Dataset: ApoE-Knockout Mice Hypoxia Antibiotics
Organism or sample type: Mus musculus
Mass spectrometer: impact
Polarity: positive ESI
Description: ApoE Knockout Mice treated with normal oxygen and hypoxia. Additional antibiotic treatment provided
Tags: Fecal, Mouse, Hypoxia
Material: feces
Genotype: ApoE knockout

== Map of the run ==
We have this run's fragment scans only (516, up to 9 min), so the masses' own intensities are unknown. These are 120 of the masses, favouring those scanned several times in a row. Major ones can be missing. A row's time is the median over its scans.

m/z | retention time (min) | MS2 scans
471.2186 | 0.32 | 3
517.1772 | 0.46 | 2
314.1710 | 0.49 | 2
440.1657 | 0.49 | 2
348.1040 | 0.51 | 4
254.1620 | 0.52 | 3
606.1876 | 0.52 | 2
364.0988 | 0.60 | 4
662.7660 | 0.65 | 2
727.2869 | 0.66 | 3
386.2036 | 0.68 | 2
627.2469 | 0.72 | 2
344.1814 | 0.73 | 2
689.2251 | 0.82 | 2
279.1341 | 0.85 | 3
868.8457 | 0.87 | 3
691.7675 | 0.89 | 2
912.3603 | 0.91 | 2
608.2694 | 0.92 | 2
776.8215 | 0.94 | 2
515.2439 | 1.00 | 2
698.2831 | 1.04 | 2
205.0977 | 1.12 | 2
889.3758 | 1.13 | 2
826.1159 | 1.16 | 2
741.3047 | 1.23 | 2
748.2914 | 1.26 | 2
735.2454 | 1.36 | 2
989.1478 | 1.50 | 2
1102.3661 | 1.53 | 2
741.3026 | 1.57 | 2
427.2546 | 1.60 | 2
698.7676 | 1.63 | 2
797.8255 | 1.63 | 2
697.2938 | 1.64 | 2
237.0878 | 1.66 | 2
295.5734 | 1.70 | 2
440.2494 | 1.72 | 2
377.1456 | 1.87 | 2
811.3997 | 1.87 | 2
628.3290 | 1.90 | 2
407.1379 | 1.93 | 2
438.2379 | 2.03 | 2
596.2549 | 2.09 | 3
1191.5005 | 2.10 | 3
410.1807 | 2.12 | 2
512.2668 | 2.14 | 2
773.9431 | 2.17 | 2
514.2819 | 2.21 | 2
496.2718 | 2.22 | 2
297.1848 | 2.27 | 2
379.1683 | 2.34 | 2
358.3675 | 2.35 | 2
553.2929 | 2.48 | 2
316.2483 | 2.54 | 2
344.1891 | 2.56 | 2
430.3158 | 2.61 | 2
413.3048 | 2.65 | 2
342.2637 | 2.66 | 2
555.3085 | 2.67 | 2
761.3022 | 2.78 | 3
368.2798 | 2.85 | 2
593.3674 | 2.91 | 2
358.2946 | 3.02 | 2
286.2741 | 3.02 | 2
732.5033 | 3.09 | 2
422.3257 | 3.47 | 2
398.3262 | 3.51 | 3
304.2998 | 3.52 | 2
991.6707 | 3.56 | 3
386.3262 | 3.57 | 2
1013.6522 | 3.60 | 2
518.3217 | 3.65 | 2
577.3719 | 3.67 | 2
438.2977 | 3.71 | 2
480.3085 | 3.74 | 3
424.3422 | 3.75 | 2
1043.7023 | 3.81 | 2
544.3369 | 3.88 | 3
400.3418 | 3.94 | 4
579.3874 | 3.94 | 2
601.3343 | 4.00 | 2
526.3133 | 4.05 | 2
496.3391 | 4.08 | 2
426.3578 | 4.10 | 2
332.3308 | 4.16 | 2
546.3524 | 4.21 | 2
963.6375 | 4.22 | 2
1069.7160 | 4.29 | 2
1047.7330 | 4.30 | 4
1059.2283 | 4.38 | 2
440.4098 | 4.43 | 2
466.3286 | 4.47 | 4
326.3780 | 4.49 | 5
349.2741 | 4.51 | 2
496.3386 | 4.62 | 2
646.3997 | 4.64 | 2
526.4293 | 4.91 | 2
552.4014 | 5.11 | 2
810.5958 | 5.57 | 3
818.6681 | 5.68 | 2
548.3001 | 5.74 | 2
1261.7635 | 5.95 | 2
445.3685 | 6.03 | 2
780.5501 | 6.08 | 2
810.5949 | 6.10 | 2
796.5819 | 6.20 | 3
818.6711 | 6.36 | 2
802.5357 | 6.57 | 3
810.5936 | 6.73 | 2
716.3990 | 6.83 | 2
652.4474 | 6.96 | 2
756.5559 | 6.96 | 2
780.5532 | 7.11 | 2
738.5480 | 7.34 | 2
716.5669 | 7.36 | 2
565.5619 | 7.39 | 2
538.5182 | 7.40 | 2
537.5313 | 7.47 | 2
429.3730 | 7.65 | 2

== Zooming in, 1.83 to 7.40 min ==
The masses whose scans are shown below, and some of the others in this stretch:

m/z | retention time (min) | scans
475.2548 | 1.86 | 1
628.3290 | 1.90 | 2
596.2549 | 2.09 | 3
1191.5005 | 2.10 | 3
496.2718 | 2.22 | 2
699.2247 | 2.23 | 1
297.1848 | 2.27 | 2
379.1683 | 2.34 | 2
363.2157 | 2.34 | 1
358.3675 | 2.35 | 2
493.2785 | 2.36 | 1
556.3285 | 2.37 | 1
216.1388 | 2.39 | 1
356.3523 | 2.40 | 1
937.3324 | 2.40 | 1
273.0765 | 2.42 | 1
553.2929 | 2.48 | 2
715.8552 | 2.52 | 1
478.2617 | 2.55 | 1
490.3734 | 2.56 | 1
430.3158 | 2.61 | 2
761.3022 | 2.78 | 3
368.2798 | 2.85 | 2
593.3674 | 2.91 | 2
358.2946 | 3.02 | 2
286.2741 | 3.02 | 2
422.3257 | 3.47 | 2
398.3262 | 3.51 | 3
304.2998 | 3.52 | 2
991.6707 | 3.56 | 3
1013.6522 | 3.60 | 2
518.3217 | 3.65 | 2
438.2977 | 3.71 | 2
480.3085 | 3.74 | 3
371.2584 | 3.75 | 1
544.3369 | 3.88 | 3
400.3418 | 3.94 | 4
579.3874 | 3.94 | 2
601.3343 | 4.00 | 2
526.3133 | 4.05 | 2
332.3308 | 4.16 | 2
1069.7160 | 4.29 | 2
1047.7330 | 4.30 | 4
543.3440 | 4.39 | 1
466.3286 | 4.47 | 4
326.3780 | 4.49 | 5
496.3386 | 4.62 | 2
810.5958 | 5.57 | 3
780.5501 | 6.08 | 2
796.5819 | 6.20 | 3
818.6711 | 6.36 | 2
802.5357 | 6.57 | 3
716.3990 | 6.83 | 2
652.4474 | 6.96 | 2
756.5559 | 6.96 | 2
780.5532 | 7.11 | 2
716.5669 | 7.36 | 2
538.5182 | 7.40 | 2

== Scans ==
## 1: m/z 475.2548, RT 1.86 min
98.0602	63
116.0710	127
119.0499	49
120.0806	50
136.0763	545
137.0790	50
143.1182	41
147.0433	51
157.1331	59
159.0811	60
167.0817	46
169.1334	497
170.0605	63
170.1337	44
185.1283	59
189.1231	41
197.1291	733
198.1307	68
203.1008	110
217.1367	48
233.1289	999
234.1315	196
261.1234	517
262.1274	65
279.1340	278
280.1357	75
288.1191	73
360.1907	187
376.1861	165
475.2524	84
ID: Ion C24H35N4O6+, likely [M+H]+ of C24H34N4O6; structure open. (p = 0.96). Likely class: Polypeptides.
Annotated peaks:
98.0602 = C5H8NO+
116.0710 = C5H10NO2+
119.0499 = C8H7O+
120.0806 = C8H10N+
136.0763 = C8H10NO+
143.1182 = C7H15N2O+
147.0433 = C9H7O2+
157.1331 = C8H17N2O+
159.0811 = C11H11O+
167.0817 = C8H11N2O2+
169.1334 = C9H17N2O+
170.0605 = C11H8NO+
185.1283 = C9H17N2O2+
189.1231 = C8H17N2O3+
197.1291 = C10H17N2O2+
233.1289 = C13H17N2O2+
261.1234 = C14H17N2O3+
279.1340 = C14H19N2O4+
288.1191 = C11H18N3O6+
360.1907 = C19H26N3O4+
376.1861 = C19H26N3O5+ loss of C5H9NO
475.2524 = C24H35N4O6+ precursor
Structure candidates for C24H34N4O6 [M+H]+, most likely first:
CC(C)C(N)C(=O)N1CCCC1C(=O)NC(Cc1ccc(O)cc1)C(=O)N1CCCC1C(=O)O (in silico), p=0.23
something else, p=0.77

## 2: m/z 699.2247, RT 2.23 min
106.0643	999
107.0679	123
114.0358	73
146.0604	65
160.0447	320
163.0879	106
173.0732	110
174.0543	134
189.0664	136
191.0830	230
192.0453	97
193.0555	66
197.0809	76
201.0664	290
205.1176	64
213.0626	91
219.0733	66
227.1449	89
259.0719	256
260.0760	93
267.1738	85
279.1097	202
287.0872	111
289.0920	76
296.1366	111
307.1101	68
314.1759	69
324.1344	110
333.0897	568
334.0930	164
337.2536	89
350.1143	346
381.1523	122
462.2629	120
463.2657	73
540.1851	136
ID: [M+H]+ of C32H38N6O8S2; probably CC1(C)SC(C(NC(=O)C(N)c2ccccc2)C(=O)NC(C(=O)NC2C(=O)N3C2SC(C)(C)C3C(=O)O)c2ccccc2)NC1C(=O)O or a near isomer. (p = 0.76). Likely class: Peptidomimetics.
Annotated peaks:
106.0643 = C7H8N+
146.0604 = C9H8NO+
163.0879 = C9H11N2O+
174.0543 = C10H8NO2+
189.0664 = C10H9N2O2+
191.0830 = C10H11N2O2+
205.1176 = C8H17N2O4+

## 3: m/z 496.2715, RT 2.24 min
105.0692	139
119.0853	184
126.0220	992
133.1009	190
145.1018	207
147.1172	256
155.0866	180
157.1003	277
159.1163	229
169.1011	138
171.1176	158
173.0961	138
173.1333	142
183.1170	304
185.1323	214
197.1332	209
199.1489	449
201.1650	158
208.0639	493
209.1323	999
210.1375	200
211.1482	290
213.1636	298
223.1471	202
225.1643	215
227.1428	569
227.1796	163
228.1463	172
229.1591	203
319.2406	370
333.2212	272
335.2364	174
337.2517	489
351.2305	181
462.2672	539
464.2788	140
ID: [M+H-H2O]+ of C26H43NO7S; probably CC(CCC(=O)NCCS(=O)(=O)O)C1CCC2C3C(O)CC4CC(O)CCC4(C)C3CC(=O)C12C or a near isomer. (p = 0.74).
Annotated peaks:
105.0692 = C8H9+
119.0853 = C9H11+
126.0220 = C2H8NO3S+
133.1009 = C10H13+
145.1018 = C11H13+
147.1172 = C11H15+
155.0866 = C12H11+
157.1003 = C12H13+
159.1163 = C12H15+
169.1011 = C13H13+
171.1176 = C13H15+
173.0961 = C12H13O+
173.1333 = C13H17+
183.1170 = C14H15+
185.1323 = C14H17+
197.1332 = C15H17+
199.1489 = C15H19+
201.1650 = C15H21+
208.0639 = C7H14NO4S+
209.1323 = C16H17+
211.1482 = C16H19+
213.1636 = C16H21+
223.1471 = C17H19+
225.1643 = C17H21+
227.1428 = C16H19O+
227.1796 = C17H23+
229.1591 = C16H21O+
319.2406 = C24H31+
333.2212 = C24H29O+
335.2364 = C24H31O+
337.2517 = C24H33O+
351.2305 = C24H31O2+

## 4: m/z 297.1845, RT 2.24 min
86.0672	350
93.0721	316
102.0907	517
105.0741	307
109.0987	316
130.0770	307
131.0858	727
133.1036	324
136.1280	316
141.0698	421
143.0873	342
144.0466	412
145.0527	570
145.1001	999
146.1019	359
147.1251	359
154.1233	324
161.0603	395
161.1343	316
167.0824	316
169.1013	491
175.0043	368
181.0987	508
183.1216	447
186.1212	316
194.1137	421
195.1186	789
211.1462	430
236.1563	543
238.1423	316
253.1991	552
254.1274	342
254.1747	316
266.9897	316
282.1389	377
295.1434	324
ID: Tentative composition C20H25O2+.

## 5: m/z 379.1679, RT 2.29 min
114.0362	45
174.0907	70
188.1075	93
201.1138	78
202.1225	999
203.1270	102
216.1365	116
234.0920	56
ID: Ion C19H27N2O4S+, likely [M+H]+ of C19H26N2O4S; structure open. This scan alone may not settle the call. (p = 0.73).
Annotated peaks:
114.0362 = C5H8NS+
174.0907 = C11H12NO+
188.1075 = C12H14NO+
201.1138 = C10H17O4+
202.1225 = C13H16NO+
234.0920 = C16H12NO+

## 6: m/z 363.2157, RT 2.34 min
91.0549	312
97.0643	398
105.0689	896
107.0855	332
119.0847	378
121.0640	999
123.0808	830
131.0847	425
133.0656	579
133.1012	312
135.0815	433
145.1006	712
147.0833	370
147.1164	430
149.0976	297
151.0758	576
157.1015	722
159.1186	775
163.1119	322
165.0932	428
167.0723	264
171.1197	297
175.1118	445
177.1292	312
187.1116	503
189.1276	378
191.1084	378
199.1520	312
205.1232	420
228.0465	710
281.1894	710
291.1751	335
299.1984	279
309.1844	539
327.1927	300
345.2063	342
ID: Ion C21H31O5+, likely [M+H]+ of C21H30O5; structure open. (p = 0.98). Likely class: Steroids and steroid derivatives.
Annotated peaks:
91.0549 = C7H7+
97.0643 = C6H9O+
105.0689 = C8H9+
107.0855 = C8H11+
119.0847 = C9H11+
121.0640 = C8H9O+
123.0808 = C8H11O+
131.0847 = C10H11+
133.0656 = C9H9O+
133.1012 = C10H13+
135.0815 = C9H11O+
145.1006 = C11H13+
147.1164 = C11H15+
149.0976 = C10H13O+
151.0758 = C9H11O2+
157.1015 = C12H13+
163.1119 = C11H15O+
175.1118 = C12H15O+
177.1292 = C12H17O+
187.1116 = C13H15O+
189.1276 = C13H17O+
191.1084 = C12H15O2+
205.1232 = C13H17O2+
281.1894 = C20H25O+
291.1751 = C21H23O+
299.1984 = C20H27O2+ loss of CH2O2 + H2O
309.1844 = C21H25O2+ loss of 3 H2O
345.2063 = C21H29O4+ loss of H2O
Structure candidates for C21H30O5 [M+H]+, most likely first:
CC12CCC(=O)C=C1CCC1C2C(=O)CC2(C)C1CCC2(O)C(O)CO, p=0.16
18-hydroxycorticosterone, CC12CCC(=O)C=C1CCC1C2C(O)CC2(CO)C(C(=O)CO)CCC12, p=0.05
CC12CCC(=O)C=C1CCC1C2C(O)(O)CC2(C)C(C(=O)CO)CCC12, p=0.04
CC12CCC(=O)C=C1CCC1(O)C2CCC2(C)C1CCC2(O)C(=O)CO, p=0.04
something else, p=0.71

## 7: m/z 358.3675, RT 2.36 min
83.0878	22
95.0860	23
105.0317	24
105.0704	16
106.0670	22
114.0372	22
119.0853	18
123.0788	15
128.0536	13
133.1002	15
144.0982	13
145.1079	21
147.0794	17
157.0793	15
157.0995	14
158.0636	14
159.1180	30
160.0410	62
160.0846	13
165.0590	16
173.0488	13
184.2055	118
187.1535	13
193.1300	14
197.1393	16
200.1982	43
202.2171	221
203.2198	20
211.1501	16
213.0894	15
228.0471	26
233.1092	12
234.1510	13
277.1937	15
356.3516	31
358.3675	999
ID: Tentative composition C22H48NO2+. (p = 0.58).
Annotated peaks:
95.0860 = C7H11+
184.2055 = C12H26N+
202.2171 = C12H28NO+
358.3675 = C22H48NO2+ precursor

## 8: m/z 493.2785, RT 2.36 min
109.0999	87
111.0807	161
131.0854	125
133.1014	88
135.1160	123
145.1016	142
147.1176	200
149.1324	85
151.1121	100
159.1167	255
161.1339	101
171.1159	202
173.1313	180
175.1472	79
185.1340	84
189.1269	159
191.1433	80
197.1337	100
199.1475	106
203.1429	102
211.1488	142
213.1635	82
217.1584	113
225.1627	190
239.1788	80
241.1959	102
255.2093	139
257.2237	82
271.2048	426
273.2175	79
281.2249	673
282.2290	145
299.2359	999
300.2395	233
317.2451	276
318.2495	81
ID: Tentative composition C27H41O8+. (p = 0.73). Likely class: Steroids and steroid derivatives.
Annotated peaks:
109.0999 = C8H13+
111.0807 = C7H11O+
131.0854 = C10H11+
133.1014 = C10H13+
135.1160 = C10H15+
145.1016 = C11H13+
147.1176 = C11H15+
149.1324 = C11H17+
151.1121 = C10H15O+
159.1167 = C12H15+
161.1339 = C12H17+
171.1159 = C13H15+
173.1313 = C13H17+
175.1472 = C13H19+
185.1340 = C14H17+
189.1269 = C13H17O+
191.1433 = C13H19O+
197.1337 = C15H17+
199.1475 = C15H19+
203.1429 = C14H19O+
211.1488 = C16H19+
213.1635 = C16H21+
217.1584 = C15H21O+
225.1627 = C17H21+
239.1788 = C18H23+
241.1959 = C18H25+
255.2093 = C19H27+
271.2048 = C19H27O+
281.2249 = C21H29+
299.2359 = C21H31O+
317.2451 = C21H33O2+
Structure candidates, most likely first:
CC(=O)C1CCC2C3CC=C4CC(OC5OC(C(=O)O)C(O)C(O)C5O)CCC4(C)C3CCC12C as [M+H]+ (in silico), p=0.09
17alpha-hydroxypregnanolone glucuronide, CC(=O)C1(O)CCC2C3CCC4CC(OC5OC(C(=O)O)C(O)C(O)C5O)CCC4(C)C3CCC21C as [M+H-H2O]+, p=0.03
something else, p=0.88

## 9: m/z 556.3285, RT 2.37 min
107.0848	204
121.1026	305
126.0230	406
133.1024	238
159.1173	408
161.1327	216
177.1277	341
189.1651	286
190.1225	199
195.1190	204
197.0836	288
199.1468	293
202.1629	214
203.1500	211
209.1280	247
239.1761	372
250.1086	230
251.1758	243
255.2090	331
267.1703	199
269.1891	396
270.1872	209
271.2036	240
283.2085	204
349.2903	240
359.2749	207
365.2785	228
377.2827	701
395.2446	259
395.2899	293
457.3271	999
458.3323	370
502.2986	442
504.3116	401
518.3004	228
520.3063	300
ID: Tentative composition C29H50NO7S+. (p = 0.53).
Annotated peaks:
107.0848 = C8H11+
121.1026 = C9H13+
126.0230 = C2H8NO3S+
133.1024 = C10H13+
159.1173 = C12H15+
161.1327 = C12H17+
177.1277 = C12H17O+
189.1651 = C14H21+
190.1225 = C12H16NO+
195.1190 = C12H19S+
197.0836 = C7H17O4S+
199.1468 = C15H19+
202.1629 = C11H24NS+
250.1086 = C13H16NO4+
255.2090 = C19H27+
269.1891 = C19H25O+
271.2036 = C19H27O+
377.2827 = C27H37O+
502.2986 = C29H44NO4S+ loss of 3 H2O
520.3063 = C29H46NO5S+ loss of 2 H2O

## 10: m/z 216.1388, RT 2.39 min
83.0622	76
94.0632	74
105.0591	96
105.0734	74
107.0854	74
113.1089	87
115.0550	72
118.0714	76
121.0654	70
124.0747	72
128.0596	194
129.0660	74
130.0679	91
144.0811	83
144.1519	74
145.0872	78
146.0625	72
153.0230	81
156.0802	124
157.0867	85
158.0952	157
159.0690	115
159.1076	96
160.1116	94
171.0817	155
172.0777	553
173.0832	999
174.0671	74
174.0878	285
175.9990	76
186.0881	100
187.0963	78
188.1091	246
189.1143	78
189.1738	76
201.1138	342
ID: Tentative composition C14H18NO+. (p = 0.80).
Annotated peaks:
107.0854 = C8H11+
115.0550 = C9H7+
121.0654 = C8H9O+ loss of C6H9N
124.0747 = C7H10NO+ loss of C7H8
144.0811 = C10H10N+ loss of C4H8O
156.0802 = C11H10N+ loss of C3H8O
158.0952 = C11H12N+ loss of C3H6O
160.1116 = C11H14N+ loss of C3H4O
171.0817 = C12H11O+ loss of C2H7N

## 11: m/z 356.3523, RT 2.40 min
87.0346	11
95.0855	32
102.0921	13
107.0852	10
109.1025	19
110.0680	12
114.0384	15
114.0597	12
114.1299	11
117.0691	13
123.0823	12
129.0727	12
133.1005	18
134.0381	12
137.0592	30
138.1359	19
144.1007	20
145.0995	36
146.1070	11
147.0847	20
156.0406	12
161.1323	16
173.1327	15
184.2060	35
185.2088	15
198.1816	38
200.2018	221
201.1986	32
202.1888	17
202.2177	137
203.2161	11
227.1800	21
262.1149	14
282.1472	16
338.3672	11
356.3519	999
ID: Tentative composition C22H46NO2+. (p = 0.84).
Annotated peaks:
95.0855 = C7H11+
102.0921 = C5H12NO+
107.0852 = C8H11+
109.1025 = C8H13+
133.1005 = C10H13+
144.1007 = C7H14NO2+
161.1323 = C12H17+
184.2060 = C12H26N+
200.2018 = C12H26NO+
202.2177 = C12H28NO+
356.3519 = C22H46NO2+ precursor

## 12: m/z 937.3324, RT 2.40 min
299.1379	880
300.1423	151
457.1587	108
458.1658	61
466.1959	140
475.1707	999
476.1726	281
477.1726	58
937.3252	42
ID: [M+H]+ of C45H52N4O18; a weak lead is Bilirubin diglucuronide, C=CC1=C(C)C(=Cc2[nH]c(Cc3[nH]c(C=C4NC(=O)C(C)=C4C=C)c(C)c3CCC(=O)OC3OC(C(=O)O)C(O)C(O)C3O)c(CCC(=O)OC3OC(C(=O)O)C(O)C(O)C3O)c2C)NC1=O or something close to it. (p = 0.52). Likely class: Tetrapyrroles and derivatives.
Structure candidates for C45H52N4O18 [M+H]+, most likely first:
Bilirubin diglucuronide, C=CC1=C(C)C(=Cc2[nH]c(Cc3[nH]c(C=C4NC(=O)C(C)=C4C=C)c(C)c3CCC(=O)OC3OC(C(=O)O)C(O)C(O)C3O)c(CCC(=O)OC3OC(C(=O)O)C(O)C(O)C3O)c2C)NC1=O, p=0.30
C=CC1=C(C)C(OC(=O)C2OC(O)C(O)C(O)C2O)=NC1=Cc1[nH]c(Cc2[nH]c(C=C3N=C(OC(=O)C4OC(O)C(O)C(O)C4O)C(C=C)=C3C)c(C)c2CCC(=O)O)c(CCC(=O)O)c1C, p=0.04
something else, p=0.66

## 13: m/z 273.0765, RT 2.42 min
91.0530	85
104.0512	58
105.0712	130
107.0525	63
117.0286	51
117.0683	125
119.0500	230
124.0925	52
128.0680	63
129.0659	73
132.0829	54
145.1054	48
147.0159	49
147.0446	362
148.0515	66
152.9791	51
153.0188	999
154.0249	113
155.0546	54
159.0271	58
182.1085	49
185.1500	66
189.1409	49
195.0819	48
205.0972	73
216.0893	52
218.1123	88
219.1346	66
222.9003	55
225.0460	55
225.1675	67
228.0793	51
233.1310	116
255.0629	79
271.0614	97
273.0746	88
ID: Composition C15H13O5+; not identified further. (p = 1.00).
Annotated peaks:
91.0530 = C7H7+
105.0712 = C8H9+
119.0500 = C8H7O+
147.0446 = C9H7O2+
153.0188 = C7H5O4+
195.0819 = C14H11O+ loss of CH2O4
273.0746 = C15H13O5+ precursor

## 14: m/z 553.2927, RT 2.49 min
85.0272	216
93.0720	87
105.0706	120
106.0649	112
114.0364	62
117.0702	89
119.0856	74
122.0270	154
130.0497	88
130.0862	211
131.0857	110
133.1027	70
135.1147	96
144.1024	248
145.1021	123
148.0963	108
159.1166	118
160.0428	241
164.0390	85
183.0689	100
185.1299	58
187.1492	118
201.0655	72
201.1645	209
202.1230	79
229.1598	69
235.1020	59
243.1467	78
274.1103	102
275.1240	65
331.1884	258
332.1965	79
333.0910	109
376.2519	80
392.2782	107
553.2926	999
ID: Low-mass fragments fit 148.0963 C6H14NO3+, 145.1021 C11H13+, 131.0857 C10H11+, 119.0856 C9H11+, 117.0702 C9H9+, 105.0706 C8H9+.

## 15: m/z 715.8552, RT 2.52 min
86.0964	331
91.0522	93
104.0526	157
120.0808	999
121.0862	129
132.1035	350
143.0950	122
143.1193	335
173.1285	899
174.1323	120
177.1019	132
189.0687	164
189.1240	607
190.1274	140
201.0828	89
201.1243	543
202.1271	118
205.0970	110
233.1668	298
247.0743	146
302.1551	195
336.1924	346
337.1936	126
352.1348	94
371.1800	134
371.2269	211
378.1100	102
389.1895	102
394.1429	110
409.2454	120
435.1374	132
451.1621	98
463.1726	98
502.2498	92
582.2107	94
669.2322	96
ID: Low-mass fragments fit 143.1193 C7H15N2O+, 132.1035 C6H14NO2+, 120.0808 C8H10N+, 86.0964 C5H12N+. Possible markers: 120.0808 (phenylalanine immonium), 86.0964 (leucine or isoleucine immonium).

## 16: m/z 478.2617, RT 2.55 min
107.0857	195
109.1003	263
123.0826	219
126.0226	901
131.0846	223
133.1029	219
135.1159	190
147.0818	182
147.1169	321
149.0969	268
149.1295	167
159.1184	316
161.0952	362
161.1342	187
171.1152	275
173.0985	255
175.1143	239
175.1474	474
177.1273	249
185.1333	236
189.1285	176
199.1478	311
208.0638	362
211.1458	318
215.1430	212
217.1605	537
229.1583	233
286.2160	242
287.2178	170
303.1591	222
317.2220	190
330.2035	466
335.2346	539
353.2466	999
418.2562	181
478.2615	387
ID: Ion C26H40NO5S+, likely [M+H]+ of C26H39NO5S; structure open. (p = 0.88). Likely class: Steroids and steroid derivatives.
Annotated peaks:
107.0857 = C8H11+
109.1003 = C8H13+
126.0226 = C2H8NO3S+
131.0846 = C10H11+
135.1159 = C10H15+
147.0818 = C10H11O+
147.1169 = C11H15+
149.0969 = C10H13O+
159.1184 = C12H15+
161.0952 = C11H13O+
173.0985 = C9H17OS+
175.1143 = C9H19OS+
175.1474 = C13H19+
177.1273 = C12H17O+
185.1333 = C14H17+
189.1285 = C13H17O+
199.1478 = C15H19+
208.0638 = C7H14NO4S+
215.1430 = C15H19O+
229.1583 = C16H21O+
286.2160 = C19H28NO+
303.1591 = C18H23O4+
335.2346 = C24H31O+
353.2466 = C24H33O2+
418.2562 = C24H36NO5+ loss of C2H4S
478.2615 = C26H40NO5S+ precursor
Structure candidates, most likely first:
CC(CCC(=O)NCCS(=O)(=O)O)C1CCC2C3C=CC4=CC(=O)CCC4(C)C3CCC12C as [M+H]+ (in silico), p=0.17
CC(CCC(=O)NCCS(=O)(=O)O)C1CCC2C3C(O)CC4=CC(=O)CCC4(C)C3CCC12C as [M+H-H2O]+, p=0.06
something else, p=0.77

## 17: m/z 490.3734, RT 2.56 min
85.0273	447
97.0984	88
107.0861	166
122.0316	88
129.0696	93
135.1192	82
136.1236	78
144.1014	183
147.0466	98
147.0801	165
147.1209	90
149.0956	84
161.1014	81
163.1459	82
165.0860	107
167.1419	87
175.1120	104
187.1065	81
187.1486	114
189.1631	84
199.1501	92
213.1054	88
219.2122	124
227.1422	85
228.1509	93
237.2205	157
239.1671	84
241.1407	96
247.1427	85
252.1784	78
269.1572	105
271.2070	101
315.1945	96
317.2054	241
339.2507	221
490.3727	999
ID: Tentatively the lipid CAR 19:0;O3 (C26H51NO7, [M+H]+). This scan alone may not settle the call. (p = 0.51).
Annotated peaks:
85.0273 = C4H5O2+
107.0861 = C8H11+
129.0696 = C10H9+
144.1014 = C7H14NO2+
147.0801 = C10H11O+
149.0956 = C10H13O+
167.1419 = C11H19O+
175.1120 = C12H15O+
187.1486 = C14H19+
189.1631 = C14H21+
199.1501 = C15H19+
219.2122 = C16H27+
227.1422 = C16H19O+
237.2205 = C16H29O+
490.3727 = C26H52NO7+ precursor

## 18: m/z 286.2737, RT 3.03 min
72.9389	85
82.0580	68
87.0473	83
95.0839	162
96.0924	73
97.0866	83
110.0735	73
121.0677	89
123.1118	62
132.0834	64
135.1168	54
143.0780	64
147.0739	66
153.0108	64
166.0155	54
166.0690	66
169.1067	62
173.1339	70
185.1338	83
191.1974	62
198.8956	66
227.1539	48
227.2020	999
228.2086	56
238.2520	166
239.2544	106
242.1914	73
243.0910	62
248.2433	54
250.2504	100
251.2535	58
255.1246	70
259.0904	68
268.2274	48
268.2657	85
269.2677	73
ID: Composition C17H36NO2+; not identified further. (p = 0.94).
Annotated peaks:
135.1168 = C10H15+
227.2020 = C14H27O2+ loss of C3H9N
238.2520 = C16H32N+ loss of CH4O2
268.2657 = C17H34NO+ loss of H2O

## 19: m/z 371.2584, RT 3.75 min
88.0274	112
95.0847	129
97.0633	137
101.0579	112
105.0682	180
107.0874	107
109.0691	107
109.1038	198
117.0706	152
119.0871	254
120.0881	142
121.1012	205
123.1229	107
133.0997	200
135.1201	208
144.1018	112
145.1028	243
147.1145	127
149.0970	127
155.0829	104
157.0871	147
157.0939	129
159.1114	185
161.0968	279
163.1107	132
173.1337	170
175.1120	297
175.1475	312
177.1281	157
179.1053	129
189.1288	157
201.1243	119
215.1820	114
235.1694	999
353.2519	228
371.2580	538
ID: Composition C24H35O3+; not identified further. (p = 0.95). Likely class: Steroids and steroid derivatives. May be an in-source fragment.
Annotated peaks:
95.0847 = C7H11+
117.0706 = C9H9+
119.0871 = C9H11+
121.1012 = C9H13+
145.1028 = C11H13+
149.0970 = C10H13O+
157.0871 = C8H13O3+
161.0968 = C11H13O+
163.1107 = C11H15O+
173.1337 = C13H17+
175.1120 = C12H15O+
175.1475 = C13H19+
177.1281 = C12H17O+
179.1053 = C11H15O2+
189.1288 = C13H17O+
235.1694 = C15H23O2+
371.2580 = C24H35O3+ precursor

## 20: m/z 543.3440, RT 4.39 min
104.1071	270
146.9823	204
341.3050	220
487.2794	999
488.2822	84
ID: Composition C27H53NaO7P+; not identified further. This ion alone may not settle the call. (p = 0.90).
Annotated peaks:
146.9823 = C2H5NaO4P+
341.3050 = C21H41O3+
487.2794 = C23H45NaO7P+ loss of C4H8

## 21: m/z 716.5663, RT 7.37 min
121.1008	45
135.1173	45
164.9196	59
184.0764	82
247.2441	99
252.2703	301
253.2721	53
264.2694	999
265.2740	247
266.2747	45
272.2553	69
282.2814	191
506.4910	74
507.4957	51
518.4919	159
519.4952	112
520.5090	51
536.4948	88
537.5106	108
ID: [M+H]+ of C40H77NO9. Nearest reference: HexCer 34:1;O3; the fit is partial. Only the total of carbons and double bonds is known. Compound class: hexosylceramide.
Annotated peaks:
184.0764 = C12H10NO+
247.2441 = C18H31+
252.2703 = C17H34N+
264.2694 = C18H34N+
282.2814 = C18H36NO+
506.4910 = C33H64NO2+
518.4919 = C34H64NO2+
520.5090 = C34H66NO2+

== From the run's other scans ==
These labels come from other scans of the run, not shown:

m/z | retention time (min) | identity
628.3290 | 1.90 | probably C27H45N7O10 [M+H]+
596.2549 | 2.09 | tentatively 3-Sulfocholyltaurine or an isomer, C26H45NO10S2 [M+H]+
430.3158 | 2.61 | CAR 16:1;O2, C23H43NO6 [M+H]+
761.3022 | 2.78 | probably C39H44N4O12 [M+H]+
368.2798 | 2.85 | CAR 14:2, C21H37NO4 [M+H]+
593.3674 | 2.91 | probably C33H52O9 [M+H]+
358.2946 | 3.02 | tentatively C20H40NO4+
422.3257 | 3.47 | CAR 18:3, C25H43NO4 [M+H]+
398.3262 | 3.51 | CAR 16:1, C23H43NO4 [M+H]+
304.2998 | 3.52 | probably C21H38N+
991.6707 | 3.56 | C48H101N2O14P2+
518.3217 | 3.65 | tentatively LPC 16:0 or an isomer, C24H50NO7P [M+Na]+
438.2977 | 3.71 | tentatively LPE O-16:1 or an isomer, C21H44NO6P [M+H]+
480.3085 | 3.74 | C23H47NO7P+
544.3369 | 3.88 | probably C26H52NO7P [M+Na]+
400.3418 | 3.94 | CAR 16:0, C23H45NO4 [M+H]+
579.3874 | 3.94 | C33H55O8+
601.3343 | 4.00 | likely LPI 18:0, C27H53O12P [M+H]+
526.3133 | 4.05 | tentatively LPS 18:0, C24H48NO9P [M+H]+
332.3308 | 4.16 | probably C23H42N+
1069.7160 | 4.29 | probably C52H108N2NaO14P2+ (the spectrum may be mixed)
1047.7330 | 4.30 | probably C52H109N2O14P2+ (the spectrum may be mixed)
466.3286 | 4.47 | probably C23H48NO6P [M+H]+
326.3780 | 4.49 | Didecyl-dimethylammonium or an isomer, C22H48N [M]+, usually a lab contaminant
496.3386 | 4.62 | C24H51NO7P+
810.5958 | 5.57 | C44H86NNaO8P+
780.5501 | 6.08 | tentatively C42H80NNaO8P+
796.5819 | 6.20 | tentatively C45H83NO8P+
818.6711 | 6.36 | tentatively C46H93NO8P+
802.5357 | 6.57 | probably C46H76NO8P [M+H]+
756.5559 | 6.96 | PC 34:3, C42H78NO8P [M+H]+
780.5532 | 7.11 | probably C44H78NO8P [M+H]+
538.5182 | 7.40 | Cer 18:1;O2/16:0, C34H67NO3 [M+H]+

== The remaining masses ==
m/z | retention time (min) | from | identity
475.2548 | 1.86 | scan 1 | probably C24H34N4O6 [M+H]+
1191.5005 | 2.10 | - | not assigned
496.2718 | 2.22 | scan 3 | likely CC(CCC(=O)NCCS(=O)(=O)O)C1CCC2C3C(O)CC4CC(O)CCC4(C)C3CC(=O)C12C or an isomer, C26H43NO7S [M+H-H2O]+
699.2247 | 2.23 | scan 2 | likely CC1(C)SC(C(NC(=O)C(N)c2ccccc2)C(=O)NC(C(=O)NC2C(=O)N3C2SC(C)(C)C3C(=O)O)c2ccccc2)NC1C(=O)O or an isomer, C32H38N6O8S2 [M+H]+
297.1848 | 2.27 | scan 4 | tentatively C20H25O2+
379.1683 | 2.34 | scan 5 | probably C19H26N2O4S [M+H]+
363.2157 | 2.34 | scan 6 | probably C21H30O5 [M+H]+
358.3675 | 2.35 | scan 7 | tentatively C22H48NO2+
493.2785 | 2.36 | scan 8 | tentatively C27H41O8+
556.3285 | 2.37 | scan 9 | tentatively C29H50NO7S+
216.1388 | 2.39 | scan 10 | tentatively C14H18NO+
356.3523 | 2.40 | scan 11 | tentatively C22H46NO2+
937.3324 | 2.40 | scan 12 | tentatively Bilirubin diglucuronide or an isomer, C45H52N4O18 [M+H]+
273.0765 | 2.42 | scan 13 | C15H13O5+
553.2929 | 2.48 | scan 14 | not assigned
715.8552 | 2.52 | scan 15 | not assigned
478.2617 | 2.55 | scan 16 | probably C26H39NO5S [M+H]+
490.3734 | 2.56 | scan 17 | tentatively CAR 19:0;O3, C26H51NO7 [M+H]+
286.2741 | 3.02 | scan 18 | C17H36NO2+
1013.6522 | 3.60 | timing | probably [2M+Na]+ of the molecule that gives 518.3217 (tentatively LPC 16:0 or an isomer)
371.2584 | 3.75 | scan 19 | C24H35O3+
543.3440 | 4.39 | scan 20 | probably C27H53NaO7P+
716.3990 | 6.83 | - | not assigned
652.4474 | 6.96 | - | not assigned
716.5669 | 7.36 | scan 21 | tentatively HexCer 34:1;O3 or an isomer, C40H77NO9 [M+H]+

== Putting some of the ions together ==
- At 3.65 min, 2 masses probably come from one molecule, tentatively LPC 16:0 or an isomer (C24H50NO7P): 518.3217 [M+Na]+ and 1013.6522 [2M+Na]+.